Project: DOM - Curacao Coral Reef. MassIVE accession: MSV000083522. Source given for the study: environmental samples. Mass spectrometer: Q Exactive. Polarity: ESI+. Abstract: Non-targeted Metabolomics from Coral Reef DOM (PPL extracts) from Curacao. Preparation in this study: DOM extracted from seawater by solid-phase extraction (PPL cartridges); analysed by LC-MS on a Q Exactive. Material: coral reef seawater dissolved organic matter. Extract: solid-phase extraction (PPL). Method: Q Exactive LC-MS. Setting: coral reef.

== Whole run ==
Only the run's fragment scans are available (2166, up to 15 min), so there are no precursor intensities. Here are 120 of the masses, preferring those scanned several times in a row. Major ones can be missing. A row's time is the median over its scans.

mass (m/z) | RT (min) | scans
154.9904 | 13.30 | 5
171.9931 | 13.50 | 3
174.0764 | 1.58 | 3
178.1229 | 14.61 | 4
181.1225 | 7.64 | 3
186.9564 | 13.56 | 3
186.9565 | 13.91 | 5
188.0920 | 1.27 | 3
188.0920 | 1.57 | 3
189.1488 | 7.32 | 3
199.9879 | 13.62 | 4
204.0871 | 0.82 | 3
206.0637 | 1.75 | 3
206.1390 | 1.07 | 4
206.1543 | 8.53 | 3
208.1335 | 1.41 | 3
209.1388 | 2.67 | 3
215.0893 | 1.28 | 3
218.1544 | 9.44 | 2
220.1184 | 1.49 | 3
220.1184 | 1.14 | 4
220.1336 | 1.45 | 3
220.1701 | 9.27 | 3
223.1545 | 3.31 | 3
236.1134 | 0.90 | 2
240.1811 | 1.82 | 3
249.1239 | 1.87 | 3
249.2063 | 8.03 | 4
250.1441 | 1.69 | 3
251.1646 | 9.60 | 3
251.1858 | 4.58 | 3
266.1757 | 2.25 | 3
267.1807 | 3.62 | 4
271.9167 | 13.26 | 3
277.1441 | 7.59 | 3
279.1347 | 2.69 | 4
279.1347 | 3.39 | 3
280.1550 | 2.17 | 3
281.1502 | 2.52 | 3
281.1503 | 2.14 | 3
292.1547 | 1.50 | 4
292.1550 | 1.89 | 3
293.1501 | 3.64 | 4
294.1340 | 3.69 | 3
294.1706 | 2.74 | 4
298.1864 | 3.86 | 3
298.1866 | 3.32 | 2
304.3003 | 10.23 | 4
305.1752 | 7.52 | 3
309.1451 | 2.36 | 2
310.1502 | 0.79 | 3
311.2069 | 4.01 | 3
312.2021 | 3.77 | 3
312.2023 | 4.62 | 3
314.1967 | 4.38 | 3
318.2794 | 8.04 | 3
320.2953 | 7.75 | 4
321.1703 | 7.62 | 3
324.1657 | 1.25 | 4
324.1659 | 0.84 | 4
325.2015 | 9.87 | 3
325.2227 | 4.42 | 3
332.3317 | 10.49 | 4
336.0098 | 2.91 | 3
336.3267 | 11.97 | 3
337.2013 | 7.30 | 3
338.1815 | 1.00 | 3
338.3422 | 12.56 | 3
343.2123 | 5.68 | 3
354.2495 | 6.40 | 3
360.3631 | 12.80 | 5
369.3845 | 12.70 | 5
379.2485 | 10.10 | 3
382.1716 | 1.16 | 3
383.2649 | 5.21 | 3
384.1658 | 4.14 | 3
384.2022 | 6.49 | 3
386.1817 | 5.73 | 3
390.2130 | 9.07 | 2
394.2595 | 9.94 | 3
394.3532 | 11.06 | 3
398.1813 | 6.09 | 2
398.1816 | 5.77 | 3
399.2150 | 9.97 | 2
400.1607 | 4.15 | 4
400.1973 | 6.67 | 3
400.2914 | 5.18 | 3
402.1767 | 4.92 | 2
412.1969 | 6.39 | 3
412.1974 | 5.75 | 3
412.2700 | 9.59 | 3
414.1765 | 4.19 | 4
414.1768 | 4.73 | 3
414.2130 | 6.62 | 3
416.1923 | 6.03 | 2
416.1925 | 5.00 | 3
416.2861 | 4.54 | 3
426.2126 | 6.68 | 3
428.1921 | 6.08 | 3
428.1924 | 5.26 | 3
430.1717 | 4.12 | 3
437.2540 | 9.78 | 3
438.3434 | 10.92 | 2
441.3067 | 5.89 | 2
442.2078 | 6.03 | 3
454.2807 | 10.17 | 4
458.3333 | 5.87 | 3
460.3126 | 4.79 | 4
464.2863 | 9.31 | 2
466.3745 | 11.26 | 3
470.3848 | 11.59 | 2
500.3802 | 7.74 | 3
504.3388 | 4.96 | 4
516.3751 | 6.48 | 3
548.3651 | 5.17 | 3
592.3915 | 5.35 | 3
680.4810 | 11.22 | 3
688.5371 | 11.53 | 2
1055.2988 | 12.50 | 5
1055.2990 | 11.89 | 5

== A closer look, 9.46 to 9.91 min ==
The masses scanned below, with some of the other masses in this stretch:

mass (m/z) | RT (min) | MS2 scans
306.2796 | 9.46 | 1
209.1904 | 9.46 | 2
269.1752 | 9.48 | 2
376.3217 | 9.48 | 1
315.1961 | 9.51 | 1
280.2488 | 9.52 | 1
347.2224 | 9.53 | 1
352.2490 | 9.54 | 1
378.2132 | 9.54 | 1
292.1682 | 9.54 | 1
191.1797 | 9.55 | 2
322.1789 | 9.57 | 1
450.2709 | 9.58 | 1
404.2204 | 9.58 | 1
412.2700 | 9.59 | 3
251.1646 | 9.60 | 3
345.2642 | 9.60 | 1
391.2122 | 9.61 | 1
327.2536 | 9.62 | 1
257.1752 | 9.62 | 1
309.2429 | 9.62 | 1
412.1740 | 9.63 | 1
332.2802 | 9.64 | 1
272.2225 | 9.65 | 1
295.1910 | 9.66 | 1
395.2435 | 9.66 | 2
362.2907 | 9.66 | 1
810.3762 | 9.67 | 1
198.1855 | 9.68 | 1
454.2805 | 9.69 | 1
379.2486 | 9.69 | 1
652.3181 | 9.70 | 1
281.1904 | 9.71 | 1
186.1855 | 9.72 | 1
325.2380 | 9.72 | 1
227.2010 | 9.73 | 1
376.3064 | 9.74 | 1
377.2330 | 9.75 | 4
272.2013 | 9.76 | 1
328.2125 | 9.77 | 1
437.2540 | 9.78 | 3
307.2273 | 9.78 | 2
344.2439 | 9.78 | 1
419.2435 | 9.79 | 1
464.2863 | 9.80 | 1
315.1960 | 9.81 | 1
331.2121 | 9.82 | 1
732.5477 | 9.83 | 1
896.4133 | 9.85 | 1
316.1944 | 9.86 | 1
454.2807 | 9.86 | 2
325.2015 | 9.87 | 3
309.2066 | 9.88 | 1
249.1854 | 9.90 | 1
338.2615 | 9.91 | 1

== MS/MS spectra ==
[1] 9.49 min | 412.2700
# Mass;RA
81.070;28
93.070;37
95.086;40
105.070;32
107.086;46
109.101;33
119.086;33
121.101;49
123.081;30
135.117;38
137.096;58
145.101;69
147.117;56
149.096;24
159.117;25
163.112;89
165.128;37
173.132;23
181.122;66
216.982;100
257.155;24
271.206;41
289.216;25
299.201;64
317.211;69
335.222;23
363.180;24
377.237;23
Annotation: Ion C22H38NO6+, likely [M+NH4]+ of C22H34O6; structure open.
Annotated peaks:
335.222 C20H31O4+ (loss of C2H7NO2)
317.211 C20H29O3+
299.201 C20H27O2+
289.216 C19H29O2+ (loss of C3H9NO4)
271.206 C19H27O+
181.122 C11H17O2+
173.132 C13H17+
165.128 C11H17O+
163.112 C11H15O+
159.117 C12H15+
149.096 C10H13O+
147.117 C11H15+
145.101 C11H13+
137.096 C9H13O+
135.117 C10H15+
123.081 C8H11O+
121.101 C9H13+
119.086 C9H11+
109.101 C8H13+
107.086 C8H11+
105.070 C8H9+
95.086 C7H11+
93.070 C7H9+
81.070 C6H9+

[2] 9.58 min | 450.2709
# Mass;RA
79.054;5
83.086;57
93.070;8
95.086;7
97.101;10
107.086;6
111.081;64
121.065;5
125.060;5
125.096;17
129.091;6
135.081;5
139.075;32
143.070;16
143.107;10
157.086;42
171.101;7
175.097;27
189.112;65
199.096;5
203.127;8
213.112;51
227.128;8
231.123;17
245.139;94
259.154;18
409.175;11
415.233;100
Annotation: Ion C21H40NO9+, likely [M+NH4]+ of C21H36O9; structure open. Class: Glycerolipids.
Annotated peaks:
415.233 C21H35O8+ (loss of H2O + NH3)
259.154 C13H23O5+ (loss of C8H17NO4)
245.139 C12H21O5+
231.123 C11H19O5+
227.128 C12H19O4+
213.112 C11H17O4+
203.127 C10H19O4+
199.096 C10H15O4+
189.112 C9H17O4+
175.097 C8H15O4+
171.101 C9H15O3+
157.086 C8H13O3+
143.107 C8H15O2+
143.070 C7H11O3+
139.075 C8H11O2+
135.081 C9H11O+
129.091 C7H13O2+
125.096 C8H13O+
125.060 C7H9O2+
121.065 C8H9O+
111.081 C7H11O+
107.086 C8H11+
97.101 C7H13+
95.086 C7H11+
93.070 C7H9+
83.086 C6H11+
79.054 C6H7+

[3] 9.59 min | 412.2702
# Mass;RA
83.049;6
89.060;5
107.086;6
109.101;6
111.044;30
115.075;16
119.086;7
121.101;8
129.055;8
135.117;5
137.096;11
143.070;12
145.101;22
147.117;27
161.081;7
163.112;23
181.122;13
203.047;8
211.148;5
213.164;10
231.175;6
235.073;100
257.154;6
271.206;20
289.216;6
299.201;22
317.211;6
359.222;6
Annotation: Ion C22H38NO6+, likely [M+NH4]+ of C22H34O6; structure open.
Annotated peaks:
359.222 C22H31O4+ (loss of 2 H2O + NH3)
317.211 C20H29O3+
299.201 C20H27O2+
289.216 C19H29O2+ (loss of C3H9NO4)
271.206 C19H27O+
231.175 C16H23O+ (loss of C6H15NO5)
213.164 C16H21+
211.148 C16H19+
181.122 C11H17O2+
163.112 C11H15O+
161.081 C7H13O4+
147.117 C11H15+
145.101 C11H13+
143.070 C7H11O3+
137.096 C9H13O+
135.117 C10H15+
129.055 C6H9O3+
121.101 C9H13+
119.086 C9H11+
115.075 C6H11O2+
111.044 C6H7O2+
109.101 C8H13+
107.086 C8H11+
83.049 C5H7O+

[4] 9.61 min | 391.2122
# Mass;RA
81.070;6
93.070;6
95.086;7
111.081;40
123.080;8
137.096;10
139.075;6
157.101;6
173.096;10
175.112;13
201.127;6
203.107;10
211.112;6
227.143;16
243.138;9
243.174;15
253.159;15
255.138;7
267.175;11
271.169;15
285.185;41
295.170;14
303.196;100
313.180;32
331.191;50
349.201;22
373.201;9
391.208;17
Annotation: Composition C22H31O6+; not identified further.
Annotated peaks:
391.208 precursor
373.201 C22H29O5+ (loss of H2O)
349.201 C20H29O5+ (loss of C2H2O)
331.191 C20H27O4+ (loss of C2H4O2)
313.180 C20H25O3+ (loss of C2H6O3)
303.196 C19H27O3+ (loss of C3H4O3)
295.170 C20H23O2+
285.185 C19H25O2+ (loss of C3H6O4)
271.169 C18H23O2+ (loss of C4H8O4)
267.175 C19H23O+ (loss of C3H8O5)
255.138 C17H19O2+ (loss of C5H12O4)
253.159 C18H21O+ (loss of C4H10O5)
243.174 C17H23O+ (loss of C5H8O5)
243.138 C16H19O2+ (loss of C6H12O4)
227.143 C16H19O+ (loss of C6H12O5)
211.112 C15H15O+ (loss of C7H16O5)
203.107 C13H15O2+ (loss of C9H16O4)
201.127 C14H17O+ (loss of C8H14O5)
175.112 C12H15O+
173.096 C12H13O+
157.101 C12H13+
139.075 C8H11O2+
137.096 C9H13O+
123.080 C8H11O+
111.081 C7H11O+
95.086 C7H11+
93.070 C7H9+
81.070 C6H9+

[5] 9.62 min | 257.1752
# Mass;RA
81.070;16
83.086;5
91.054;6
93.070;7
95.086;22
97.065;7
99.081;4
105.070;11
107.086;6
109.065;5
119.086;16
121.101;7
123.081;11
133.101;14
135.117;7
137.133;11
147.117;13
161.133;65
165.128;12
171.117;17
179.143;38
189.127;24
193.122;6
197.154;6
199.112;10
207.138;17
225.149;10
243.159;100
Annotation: Composition C14H25O4+; not identified further.
Annotated peaks:
243.159 C13H23O4+ (loss of CH2)
225.149 C13H21O3+ (loss of CH4O)
207.138 C13H19O2+
197.154 C12H21O2+ (loss of C2H4O2)
193.122 C12H17O2+
189.127 C13H17O+
179.143 C12H19O+ (loss of C2H6O3)
171.117 C13H15+
165.128 C11H17O+ (loss of C3H8O3)
161.133 C12H17+
147.117 C11H15+
137.133 C10H17+ (loss of C4H8O4)
135.117 C10H15+ (loss of C4H10O4)
133.101 C10H13+
123.081 C8H11O+ (loss of C6H14O3)
121.101 C9H13+ (loss of C5H12O4)
119.086 C9H11+
109.065 C7H9O+ (loss of C7H16O3)
107.086 C8H11+ (loss of C6H14O4)
105.070 C8H9+
97.065 C6H9O+ (loss of C8H16O3)
95.086 C7H11+ (loss of C7H14O4)
93.070 C7H9+ (loss of C7H16O4)
91.054 C7H7+
83.086 C6H11+ (loss of C8H14O4)
81.070 C6H9+ (loss of C8H16O4)

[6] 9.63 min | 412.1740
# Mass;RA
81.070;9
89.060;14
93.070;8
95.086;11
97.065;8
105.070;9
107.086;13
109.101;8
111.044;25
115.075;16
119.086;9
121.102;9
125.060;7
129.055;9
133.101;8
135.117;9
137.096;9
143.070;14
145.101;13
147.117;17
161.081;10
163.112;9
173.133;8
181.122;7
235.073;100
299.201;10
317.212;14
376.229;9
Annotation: Ion formula probably C17H31ClNO8+.
Annotated peaks:
235.073 C10H16ClO4+ (loss of C7H15NO4)
181.122 C11H17O2+
173.133 C13H17+
163.112 C11H15O+
161.081 C7H13O4+
147.117 C11H15+
145.101 C11H13+
143.070 C7H11O3+
137.096 C9H13O+
135.117 C10H15+
133.101 C10H13+
129.055 C6H9O3+
125.060 C7H9O2+
121.102 C9H13+
119.086 C9H11+
115.075 C6H11O2+
111.044 C6H7O2+
109.101 C8H13+
107.086 C8H11+
105.070 C8H9+
97.065 C6H9O+
95.086 C7H11+
93.070 C7H9+
89.060 C4H9O2+
81.070 C6H9+

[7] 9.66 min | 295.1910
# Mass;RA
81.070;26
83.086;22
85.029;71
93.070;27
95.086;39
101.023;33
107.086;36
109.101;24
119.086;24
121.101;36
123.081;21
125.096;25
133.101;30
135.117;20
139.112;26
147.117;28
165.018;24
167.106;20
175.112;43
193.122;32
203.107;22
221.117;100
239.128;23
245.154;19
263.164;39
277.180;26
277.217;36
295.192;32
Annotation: Composition C17H27O4+; not identified further. This scan alone may not settle the call.
Annotated peaks:
295.192 precursor
277.180 C17H25O3+ (loss of H2O)
263.164 C16H23O3+ (loss of CH4O)
245.154 C16H21O2+
239.128 C13H19O4+ (loss of C4H8)
221.117 C13H17O3+ (loss of C4H10O)
193.122 C12H17O2+ (loss of C5H10O2)
175.112 C12H15O+ (loss of C5H12O3)
167.106 C10H15O2+ (loss of C7H12O2)
147.117 C11H15+ (loss of C6H12O4)
139.112 C9H15O+ (loss of C8H12O3)
135.117 C10H15+ (loss of C7H12O4)
133.101 C10H13+ (loss of C7H14O4)
125.096 C8H13O+ (loss of C9H14O3)
123.081 C8H11O+ (loss of C9H16O3)
121.101 C9H13+ (loss of C8H14O4)
119.086 C9H11+ (loss of C8H16O4)
109.101 C8H13+ (loss of C9H14O4)
107.086 C8H11+ (loss of C9H16O4)
101.023 C4H5O3+ (loss of C13H22O)
95.086 C7H11+
93.070 C7H9+
85.029 C4H5O2+
83.086 C6H11+
81.070 C6H9+

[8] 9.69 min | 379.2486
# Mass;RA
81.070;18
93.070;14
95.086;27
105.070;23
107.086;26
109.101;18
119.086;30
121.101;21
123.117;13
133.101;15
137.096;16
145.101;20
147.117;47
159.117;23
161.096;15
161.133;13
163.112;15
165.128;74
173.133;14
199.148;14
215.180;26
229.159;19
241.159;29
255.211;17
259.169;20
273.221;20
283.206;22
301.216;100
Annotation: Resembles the [M+H-H2O]+ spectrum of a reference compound (CC1CCC2(CO)C(C(=O)O)=CCCC2C1(C)CCC(CO)CCO, m/z 337.2373); the precursor differs by +C2H2O. (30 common, 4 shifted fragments) Ion formula C22H35O5+. The scaffold is a hypothesis.
Annotated peaks:
301.216 C20H29O2+ (loss of C2H6O3)
283.206 C20H27O+
273.221 C19H29O+ (loss of C3H6O4)
255.211 C19H27+ (loss of C3H8O5)
229.159 C16H21O+ (loss of C6H14O4)
199.148 C15H19+ (loss of C7H16O5)
173.133 C13H17+
165.128 C11H17O+
163.112 C11H15O+
161.133 C12H17+
161.096 C11H13O+
159.117 C12H15+
147.117 C11H15+
145.101 C11H13+
137.096 C9H13O+
133.101 C10H13+
123.117 C9H15+
121.101 C9H13+
119.086 C9H11+
109.101 C8H13+
107.086 C8H11+
105.070 C8H9+
95.086 C7H11+
93.070 C7H9+
81.070 C6H9+

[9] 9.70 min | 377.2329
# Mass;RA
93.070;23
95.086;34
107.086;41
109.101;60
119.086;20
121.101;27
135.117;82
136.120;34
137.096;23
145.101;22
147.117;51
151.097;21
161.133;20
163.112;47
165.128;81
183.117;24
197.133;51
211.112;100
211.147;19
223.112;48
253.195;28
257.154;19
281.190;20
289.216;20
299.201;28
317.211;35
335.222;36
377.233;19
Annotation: Ion C22H33O5+, likely [M+H]+ of C22H32O5; structure open.
Annotated peaks:
377.233 precursor
335.222 C20H31O4+ (loss of C2H2O)
317.211 C20H29O3+ (loss of C2H4O2)
299.201 C20H27O2+ (loss of C2H6O3)
289.216 C19H29O2+ (loss of C3H4O3)
281.190 C20H25O+
257.154 C17H21O2+ (loss of C5H12O3)
253.195 C19H25+ (loss of C3H8O5)
197.133 C15H17+ (loss of C7H16O5)
183.117 C14H15+ (loss of C8H18O5)
165.128 C11H17O+
163.112 C11H15O+
161.133 C12H17+
151.097 C6H15O4+
147.117 C11H15+
145.101 C11H13+
137.096 C9H13O+
135.117 C10H15+
121.101 C9H13+
119.086 C9H11+
109.101 C8H13+
107.086 C8H11+
95.086 C7H11+
93.070 C7H9+

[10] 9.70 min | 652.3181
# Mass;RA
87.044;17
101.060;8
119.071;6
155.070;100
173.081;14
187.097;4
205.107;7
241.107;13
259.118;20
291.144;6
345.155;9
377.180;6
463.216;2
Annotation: Ion C29H50NO15+, likely [M+NH4]+ of C29H46O15; structure open.
Annotated peaks:
377.180 C17H29O9+
345.155 C16H25O8+
291.144 C13H23O7+
259.118 C12H19O6+
241.107 C12H17O5+
205.107 C9H17O5+
173.081 C8H13O4+
155.070 C8H11O3+
119.071 C5H11O3+
101.060 C5H9O2+
87.044 C4H7O2+
Possible structures for C29H46O15 [M+NH4]+ (probability):
COC(=O)CC(C)OC(=O)CC(C)OC(=O)CC(C)OC(=O)CC(C)OC(=O)CC(C)OC(=O)CC(C)OC(=O)CC(C)O (in silico): 0.15
none of these: 0.85

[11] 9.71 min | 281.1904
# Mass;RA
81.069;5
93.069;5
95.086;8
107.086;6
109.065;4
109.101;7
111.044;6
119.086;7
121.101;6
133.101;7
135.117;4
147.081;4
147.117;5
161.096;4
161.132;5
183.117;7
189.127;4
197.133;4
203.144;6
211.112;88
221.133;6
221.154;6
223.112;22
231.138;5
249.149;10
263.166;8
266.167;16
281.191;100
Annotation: Composition C20H25O+; not identified further.
Annotated peaks:
281.191 precursor
266.167 C19H22O+•
223.112 C16H15O+ (loss of C4H10)
221.133 C17H17+ (loss of C3H8O)
211.112 C15H15O+ (loss of C5H10)
203.144 C14H19O+ (loss of C6H6)
197.133 C15H17+ (loss of C5H8O)
189.127 C13H17O+ (loss of C7H8)
183.117 C14H15+ (loss of C6H10O)
161.132 C12H17+ (loss of C8H8O)
161.096 C11H13O+ (loss of C9H12)
147.117 C11H15+ (loss of C9H10O)
147.081 C10H11O+ (loss of C10H14)
135.117 C10H15+ (loss of C10H10O)
133.101 C10H13+ (loss of C10H12O)
121.101 C9H13+ (loss of C11H12O)
119.086 C9H11+ (loss of C11H14O)
109.101 C8H13+ (loss of C12H12O)
109.065 C7H9O+ (loss of C13H16)
107.086 C8H11+ (loss of C12H14O)
95.086 C7H11+ (loss of C13H14O)
93.069 C7H9+ (loss of C13H16O)
81.069 C6H9+

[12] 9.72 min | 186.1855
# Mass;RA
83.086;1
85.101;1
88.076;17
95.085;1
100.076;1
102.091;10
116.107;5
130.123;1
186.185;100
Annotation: Composition C11H24NO+; not identified further.
Annotated peaks:
186.185 precursor
130.123 C7H16NO+ (loss of C4H8)
116.107 C6H14NO+ (loss of C5H10)
102.091 C5H12NO+ (loss of C6H12)
88.076 C4H10NO+ (loss of C7H14)
83.086 C6H11+ (loss of C5H13NO)

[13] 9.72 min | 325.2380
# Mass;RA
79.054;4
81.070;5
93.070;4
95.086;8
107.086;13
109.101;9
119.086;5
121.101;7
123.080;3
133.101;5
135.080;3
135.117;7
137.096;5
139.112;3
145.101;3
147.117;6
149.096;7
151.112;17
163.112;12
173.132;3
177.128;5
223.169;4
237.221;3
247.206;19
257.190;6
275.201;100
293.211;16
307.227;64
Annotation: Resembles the [M+H-H2O]+ spectrum of FA 18:2;O3 (m/z 311.2217); the precursor differs by +CH2. (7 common, 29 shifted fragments) Ion formula C19H33O4+. The formula is firmer than the structure.
Annotated peaks:
307.227 C19H31O3+ (loss of H2O)
293.211 C18H29O3+ (loss of CH4O)
275.201 C18H27O2+
257.190 C18H25O+
177.128 C12H17O+ (loss of C7H16O3)
173.132 C13H17+
163.112 C11H15O+ (loss of C8H18O3)
151.112 C10H15O+ (loss of C9H18O3)
149.096 C10H13O+ (loss of C9H20O3)
147.117 C11H15+ (loss of C8H18O4)
145.101 C11H13+
139.112 C9H15O+ (loss of C10H18O3)
137.096 C9H13O+ (loss of C10H20O3)
135.117 C10H15+ (loss of C9H18O4)
135.080 C9H11O+ (loss of C10H22O3)
133.101 C10H13+ (loss of C9H20O4)
123.080 C8H11O+
121.101 C9H13+
119.086 C9H11+
109.101 C8H13+
107.086 C8H11+
95.086 C7H11+
93.070 C7H9+
81.070 C6H9+
79.054 C6H7+

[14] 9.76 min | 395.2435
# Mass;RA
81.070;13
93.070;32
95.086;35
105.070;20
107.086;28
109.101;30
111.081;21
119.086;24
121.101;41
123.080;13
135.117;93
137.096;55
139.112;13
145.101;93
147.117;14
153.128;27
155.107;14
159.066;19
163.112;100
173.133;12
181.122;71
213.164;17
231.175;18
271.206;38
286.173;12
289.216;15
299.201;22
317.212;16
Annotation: This mass peaks at the same time as that of scan 1, and the two masses fit one molecule, C22H34O6, as [M+NH4]+ there and [M+H]+ here. That would make the ion C22H35O6+.
Annotated peaks:
317.212 C20H29O3+ (loss of C2H6O3)
299.201 C20H27O2+
289.216 C19H29O2+ (loss of C3H6O4)
271.206 C19H27O+ (loss of C3H8O5)
231.175 C16H23O+ (loss of C6H12O5)
213.164 C16H21+ (loss of C6H14O6)
181.122 C11H17O2+
173.133 C13H17+
163.112 C11H15O+
159.066 C7H11O4+
155.107 C9H15O2+
153.128 C10H17O+
147.117 C11H15+
145.101 C11H13+
139.112 C9H15O+
137.096 C9H13O+
135.117 C10H15+
123.080 C8H11O+
121.101 C9H13+
119.086 C9H11+
111.081 C7H11O+
109.101 C8H13+
107.086 C8H11+
105.070 C8H9+
95.086 C7H11+
93.070 C7H9+
81.070 C6H9+

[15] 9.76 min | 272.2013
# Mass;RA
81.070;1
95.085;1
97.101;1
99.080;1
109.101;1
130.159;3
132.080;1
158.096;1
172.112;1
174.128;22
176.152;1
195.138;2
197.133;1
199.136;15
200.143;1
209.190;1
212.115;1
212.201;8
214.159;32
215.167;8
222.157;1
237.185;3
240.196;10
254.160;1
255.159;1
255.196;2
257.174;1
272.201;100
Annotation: Composition C18H26NO+; not identified further.
Annotated peaks:
272.201 precursor
215.167 C15H21N+•
214.159 C15H20N+ (loss of C3H6O)
199.136 C14H17N+•
197.133 C15H17+ (loss of C3H9NO)
174.128 C12H16N+ (loss of C6H10O)
158.096 C11H12N+ (loss of C7H14O)
130.159 C8H20N+ (loss of C10H6O)

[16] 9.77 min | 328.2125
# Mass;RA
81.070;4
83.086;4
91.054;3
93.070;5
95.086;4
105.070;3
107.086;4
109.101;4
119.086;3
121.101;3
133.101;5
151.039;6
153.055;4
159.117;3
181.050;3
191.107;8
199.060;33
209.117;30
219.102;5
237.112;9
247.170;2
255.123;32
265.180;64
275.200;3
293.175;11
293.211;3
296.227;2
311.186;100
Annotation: Ion C17H30NO5+, likely [M+NH4]+ of C17H26O5; structure open.
Annotated peaks:
311.186 C17H27O5+ (loss of NH3)
293.175 C17H25O4+ (loss of H2O + NH3)
265.180 C16H25O3+ (loss of CH5NO2)
255.123 C13H19O5+ (loss of C4H11N)
209.117 C12H17O3+ (loss of C5H13NO2)
199.060 C9H11O5+ (loss of C8H19N)
151.039 C8H7O3+
133.101 C10H13+ (loss of C7H17NO5)
109.101 C8H13+
107.086 C8H11+
93.070 C7H9+
81.070 C6H9+

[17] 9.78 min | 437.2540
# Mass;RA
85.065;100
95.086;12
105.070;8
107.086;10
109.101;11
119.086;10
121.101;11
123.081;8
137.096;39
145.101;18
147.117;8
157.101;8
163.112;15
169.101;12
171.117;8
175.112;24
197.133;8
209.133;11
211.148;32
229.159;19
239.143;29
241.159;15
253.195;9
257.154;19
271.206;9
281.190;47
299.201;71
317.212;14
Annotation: Ion C24H37O7+, likely [M+H]+ of C24H36O7; structure open. Class: Prenol lipids.
Annotated peaks:
317.212 C20H29O3+ (loss of C4H8O4)
299.201 C20H27O2+ (loss of C4H10O5)
271.206 C19H27O+ (loss of C5H10O6)
257.154 C17H21O2+ (loss of C7H16O5)
253.195 C19H25+ (loss of C5H12O7)
241.159 C17H21O+ (loss of C7H16O6)
239.143 C17H19O+
229.159 C16H21O+
211.148 C16H19+
209.133 C16H17+
197.133 C15H17+
175.112 C12H15O+
171.117 C13H15+
169.101 C13H13+
163.112 C11H15O+
157.101 C12H13+
147.117 C11H15+
145.101 C11H13+
137.096 C9H13O+
123.081 C8H11O+
121.101 C9H13+
119.086 C9H11+
109.101 C8H13+
107.086 C8H11+
105.070 C8H9+
95.086 C7H11+
85.065 C5H9O+

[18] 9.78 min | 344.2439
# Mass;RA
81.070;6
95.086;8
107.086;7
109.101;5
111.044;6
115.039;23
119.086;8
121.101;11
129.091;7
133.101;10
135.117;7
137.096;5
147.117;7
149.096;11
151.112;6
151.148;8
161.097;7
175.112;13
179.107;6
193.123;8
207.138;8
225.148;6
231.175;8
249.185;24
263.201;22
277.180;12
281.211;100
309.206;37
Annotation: Ion C18H34NO5+, likely [M+NH4]+ of C18H30O5; structure open.
Annotated peaks:
309.206 C18H29O4+ (loss of H2O + NH3)
281.211 C17H29O3+ (loss of CH5NO2)
277.180 C17H25O3+
263.201 C17H27O2+
249.185 C16H25O2+
231.175 C16H23O+
225.148 C13H21O3+ (loss of C5H13NO2)
179.107 C11H15O2+
175.112 C12H15O+
161.097 C11H13O+
151.148 C11H19+ (loss of C7H15NO5)
151.112 C10H15O+ (loss of C8H19NO4)
149.096 C10H13O+
147.117 C11H15+
137.096 C9H13O+
135.117 C10H15+
133.101 C10H13+
129.091 C7H13O2+
121.101 C9H13+
119.086 C9H11+
115.039 C5H7O3+
111.044 C6H7O2+
109.101 C8H13+
107.086 C8H11+
95.086 C7H11+
81.070 C6H9+

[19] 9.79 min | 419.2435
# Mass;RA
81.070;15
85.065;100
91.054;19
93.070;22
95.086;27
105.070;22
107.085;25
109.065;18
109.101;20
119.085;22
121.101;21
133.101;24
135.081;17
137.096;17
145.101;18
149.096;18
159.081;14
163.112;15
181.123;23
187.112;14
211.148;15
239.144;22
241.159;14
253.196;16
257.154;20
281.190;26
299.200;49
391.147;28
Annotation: Elutes with scan 17, and together they fit one molecule, C24H36O7, as [M+H]+ there and [M+H-H2O]+ here. The ion is then C24H35O6+.
Annotated peaks:
281.190 C20H25O+ (loss of C4H10O5)
257.154 C17H21O2+ (loss of C7H14O4)
253.196 C19H25+ (loss of C5H10O6)
241.159 C17H21O+ (loss of C7H14O5)
239.144 C17H19O+ (loss of C7H16O5)
211.148 C16H19+
187.112 C13H15O+
181.123 C11H17O2+
163.112 C11H15O+
159.081 C11H11O+
149.096 C10H13O+
145.101 C11H13+
137.096 C9H13O+
135.081 C9H11O+
133.101 C10H13+
121.101 C9H13+
119.085 C9H11+
109.101 C8H13+
109.065 C7H9O+
107.085 C8H11+
105.070 C8H9+
95.086 C7H11+
93.070 C7H9+
91.054 C7H7+
85.065 C5H9O+
81.070 C6H9+

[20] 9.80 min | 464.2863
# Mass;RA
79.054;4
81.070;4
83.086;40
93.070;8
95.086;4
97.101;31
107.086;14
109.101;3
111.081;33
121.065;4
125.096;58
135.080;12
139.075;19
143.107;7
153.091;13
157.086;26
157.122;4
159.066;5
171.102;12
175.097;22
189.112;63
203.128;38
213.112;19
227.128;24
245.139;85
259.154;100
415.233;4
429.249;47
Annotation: Ion C22H42NO9+, likely [M+NH4]+ of C22H38O9; structure open.
Annotated peaks:
429.249 C22H37O8+ (loss of H2O + NH3)
415.233 C21H35O8+
259.154 C13H23O5+
245.139 C12H21O5+
227.128 C12H19O4+
213.112 C11H17O4+
203.128 C10H19O4+
189.112 C9H17O4+
175.097 C8H15O4+
171.102 C9H15O3+
159.066 C7H11O4+
157.122 C9H17O2+
157.086 C8H13O3+
153.091 C9H13O2+
143.107 C8H15O2+
139.075 C8H11O2+
135.080 C9H11O+
125.096 C8H13O+
111.081 C7H11O+
107.086 C8H11+
97.101 C7H13+
93.070 C7H9+
83.086 C6H11+
81.070 C6H9+
79.054 C6H7+
Possible structures for C22H38O9 [M+NH4]+ (probability):
COC(=O)CCCCCCCC(=O)OCC(O)COC(=O)CCCCCCCC(=O)O (in silico): 0.05
COC(=O)CCCCCCCC(=O)OC(CO)COC(=O)CCCCCCCC(=O)O (in silico): 0.04
COC(=O)CCCCCCCC(=O)OCC(CO)OC(=O)CCCCCCCC(=O)O (in silico): 0.04
none of these: 0.87

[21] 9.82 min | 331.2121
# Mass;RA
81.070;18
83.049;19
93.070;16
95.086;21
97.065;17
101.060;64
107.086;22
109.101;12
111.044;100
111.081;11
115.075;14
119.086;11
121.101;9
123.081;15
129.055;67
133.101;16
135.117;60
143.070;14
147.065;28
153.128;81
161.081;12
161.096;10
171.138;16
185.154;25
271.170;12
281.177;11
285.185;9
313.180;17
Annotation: Ion C17H31O6+, likely [M+H]+ of C17H30O6; structure open. Class: Fatty Acyls.
Annotated peaks:
185.154 C11H21O2+ (loss of C6H10O4)
171.138 C10H19O2+ (loss of C7H12O4)
161.096 C11H13O+
161.081 C7H13O4+ (loss of C10H18O2)
153.128 C10H17O+ (loss of C7H14O5)
147.065 C6H11O4+ (loss of C11H20O2)
143.070 C7H11O3+ (loss of C10H20O3)
135.117 C10H15+ (loss of C7H16O6)
133.101 C10H13+
129.055 C6H9O3+
123.081 C8H11O+
121.101 C9H13+
119.086 C9H11+
115.075 C6H11O2+
111.081 C7H11O+
111.044 C6H7O2+
109.101 C8H13+
107.086 C8H11+
101.060 C5H9O2+
97.065 C6H9O+
95.086 C7H11+
93.070 C7H9+
83.049 C5H7O+
81.070 C6H9+

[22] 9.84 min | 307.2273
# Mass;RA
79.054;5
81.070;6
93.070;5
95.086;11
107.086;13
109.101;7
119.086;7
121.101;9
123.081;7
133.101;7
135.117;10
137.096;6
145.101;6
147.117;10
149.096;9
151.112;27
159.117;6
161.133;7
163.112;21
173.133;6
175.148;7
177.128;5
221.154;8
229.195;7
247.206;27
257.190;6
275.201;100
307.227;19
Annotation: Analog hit: FA 18:2;O3 | [M+H-2H2O]+ | delta +14.0157 | +CH2. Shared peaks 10, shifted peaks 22. That gives C19H31O3+. The link is tentative.
Annotated peaks:
307.227 precursor
275.201 C18H27O2+ (loss of CH4O)
257.190 C18H25O+
247.206 C17H27O+ (loss of C2H4O2)
229.195 C17H25+ (loss of C2H6O3)
177.128 C12H17O+ (loss of C7H14O2)
175.148 C13H19+ (loss of C6H12O3)
173.133 C13H17+ (loss of C6H14O3)
163.112 C11H15O+ (loss of C8H16O2)
161.133 C12H17+ (loss of C7H14O3)
159.117 C12H15+ (loss of C7H16O3)
151.112 C10H15O+ (loss of C9H16O2)
149.096 C10H13O+ (loss of C9H18O2)
147.117 C11H15+ (loss of C8H16O3)
145.101 C11H13+ (loss of C8H18O3)
137.096 C9H13O+ (loss of C10H18O2)
135.117 C10H15+ (loss of C9H16O3)
133.101 C10H13+ (loss of C9H18O3)
123.081 C8H11O+ (loss of C11H20O2)
121.101 C9H13+ (loss of C10H18O3)
119.086 C9H11+ (loss of C10H20O3)
109.101 C8H13+ (loss of C11H18O3)
107.086 C8H11+
95.086 C7H11+
93.070 C7H9+
81.070 C6H9+
79.054 C6H7+

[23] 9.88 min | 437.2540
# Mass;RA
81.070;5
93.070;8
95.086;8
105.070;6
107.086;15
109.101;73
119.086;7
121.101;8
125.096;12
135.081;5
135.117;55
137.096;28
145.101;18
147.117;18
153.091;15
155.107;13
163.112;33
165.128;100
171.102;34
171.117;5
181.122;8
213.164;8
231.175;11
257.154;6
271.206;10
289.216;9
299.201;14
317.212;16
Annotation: Ion C24H37O7+, likely [M+H]+ of C24H36O7; structure open.
Annotated peaks:
317.212 C20H29O3+ (loss of C4H8O4)
299.201 C20H27O2+ (loss of C4H10O5)
289.216 C19H29O2+ (loss of C5H8O5)
271.206 C19H27O+ (loss of C5H10O6)
257.154 C17H21O2+ (loss of C7H16O5)
231.175 C16H23O+
213.164 C16H21+
181.122 C11H17O2+
171.117 C13H15+
171.102 C9H15O3+
165.128 C11H17O+
163.112 C11H15O+
155.107 C9H15O2+
153.091 C9H13O2+
147.117 C11H15+
145.101 C11H13+
137.096 C9H13O+
135.117 C10H15+
135.081 C9H11O+
125.096 C8H13O+
121.101 C9H13+
119.086 C9H11+
109.101 C8H13+
107.086 C8H11+
105.070 C8H9+
95.086 C7H11+
93.070 C7H9+
81.070 C6H9+

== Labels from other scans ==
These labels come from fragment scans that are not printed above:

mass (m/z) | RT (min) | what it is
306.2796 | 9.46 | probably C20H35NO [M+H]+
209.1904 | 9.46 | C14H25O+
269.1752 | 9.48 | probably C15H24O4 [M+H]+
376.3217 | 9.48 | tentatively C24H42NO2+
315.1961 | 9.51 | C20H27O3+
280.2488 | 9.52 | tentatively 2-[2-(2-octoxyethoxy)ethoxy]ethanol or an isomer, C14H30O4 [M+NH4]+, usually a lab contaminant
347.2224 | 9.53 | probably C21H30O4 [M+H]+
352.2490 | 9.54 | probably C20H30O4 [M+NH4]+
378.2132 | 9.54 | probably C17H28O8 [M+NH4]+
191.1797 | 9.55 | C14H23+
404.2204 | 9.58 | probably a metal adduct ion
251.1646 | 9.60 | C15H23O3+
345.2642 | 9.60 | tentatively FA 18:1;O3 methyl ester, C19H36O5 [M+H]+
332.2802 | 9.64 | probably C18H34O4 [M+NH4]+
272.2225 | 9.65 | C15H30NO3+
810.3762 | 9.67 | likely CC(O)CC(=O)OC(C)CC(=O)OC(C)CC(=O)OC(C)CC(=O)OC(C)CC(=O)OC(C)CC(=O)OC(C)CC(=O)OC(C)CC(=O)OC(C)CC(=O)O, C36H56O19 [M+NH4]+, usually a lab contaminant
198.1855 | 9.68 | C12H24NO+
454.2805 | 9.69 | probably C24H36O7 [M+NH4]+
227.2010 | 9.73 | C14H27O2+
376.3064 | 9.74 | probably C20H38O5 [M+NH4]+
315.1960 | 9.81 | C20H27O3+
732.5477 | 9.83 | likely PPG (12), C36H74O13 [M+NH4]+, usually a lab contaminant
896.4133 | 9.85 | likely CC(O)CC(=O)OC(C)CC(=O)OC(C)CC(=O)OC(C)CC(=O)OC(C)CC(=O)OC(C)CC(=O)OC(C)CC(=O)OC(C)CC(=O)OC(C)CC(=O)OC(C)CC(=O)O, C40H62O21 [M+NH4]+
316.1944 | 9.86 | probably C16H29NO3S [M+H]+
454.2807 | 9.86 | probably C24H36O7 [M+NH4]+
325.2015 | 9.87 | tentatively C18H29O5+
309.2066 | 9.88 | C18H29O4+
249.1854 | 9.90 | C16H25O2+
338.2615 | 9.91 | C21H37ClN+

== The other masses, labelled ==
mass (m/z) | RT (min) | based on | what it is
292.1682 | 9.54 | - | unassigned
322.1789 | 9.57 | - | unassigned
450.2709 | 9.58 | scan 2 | probably C21H36O9 [M+NH4]+
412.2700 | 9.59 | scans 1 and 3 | probably C22H34O6 [M+NH4]+
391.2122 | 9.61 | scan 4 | C22H31O6+
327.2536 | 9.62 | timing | probably [M+H-H2O]+ of the molecule that gives 345.2642 (tentatively FA 18:1;O3 methyl ester)
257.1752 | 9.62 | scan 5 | C14H25O4+
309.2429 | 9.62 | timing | probably [M+H-2H2O]+ of the molecule that gives 345.2642 (tentatively FA 18:1;O3 methyl ester)
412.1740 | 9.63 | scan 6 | tentatively C17H31ClNO8+
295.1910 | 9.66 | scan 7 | probably C17H27O4+
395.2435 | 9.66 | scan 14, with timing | probably [M+H]+ of the molecule that gives 412.2700 (C22H34O6)
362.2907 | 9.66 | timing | probably [M+NH4]+ of the molecule that gives 345.2642 (tentatively FA 18:1;O3 methyl ester)
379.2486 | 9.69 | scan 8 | C22H35O5+, in a PEG-type series, so probably a contaminant
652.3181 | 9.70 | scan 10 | probably C29H46O15 [M+NH4]+
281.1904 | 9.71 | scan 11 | C20H25O+
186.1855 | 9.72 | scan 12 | C11H24NO+
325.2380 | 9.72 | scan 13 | C19H33O4+
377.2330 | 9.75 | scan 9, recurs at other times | probably C22H32O5 [M+H]+ (perhaps background, or a peak's tail)
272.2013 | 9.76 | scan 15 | C18H26NO+
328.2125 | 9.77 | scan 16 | probably C17H26O5 [M+NH4]+
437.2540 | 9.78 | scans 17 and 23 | probably C24H36O7 [M+H]+
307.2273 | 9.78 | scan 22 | C19H31O3+
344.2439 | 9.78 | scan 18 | probably C18H30O5 [M+NH4]+
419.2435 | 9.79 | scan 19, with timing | probably [M+H-H2O]+ of the molecule that gives 437.2540 (C24H36O7)
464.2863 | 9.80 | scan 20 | probably C22H38O9 [M+NH4]+
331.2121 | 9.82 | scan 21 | probably C17H30O6 [M+H]+

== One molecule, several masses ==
- At 9.59 min, 2 masses probably come from one molecule, C22H34O6: 412.2700 [M+NH4]+ and 395.2435 [M+H]+.
- At 9.60 min, 4 masses probably come from one molecule, tentatively FA 18:1;O3 methyl ester (C19H36O5): 345.2642 [M+H]+, 362.2907 [M+NH4]+, 327.2536 [M+H-H2O]+ and 309.2429 [M+H-2H2O]+.
- At 9.78 min, 2 masses probably come from one molecule, C24H36O7: 437.2540 [M+H]+ and 419.2435 [M+H-H2O]+.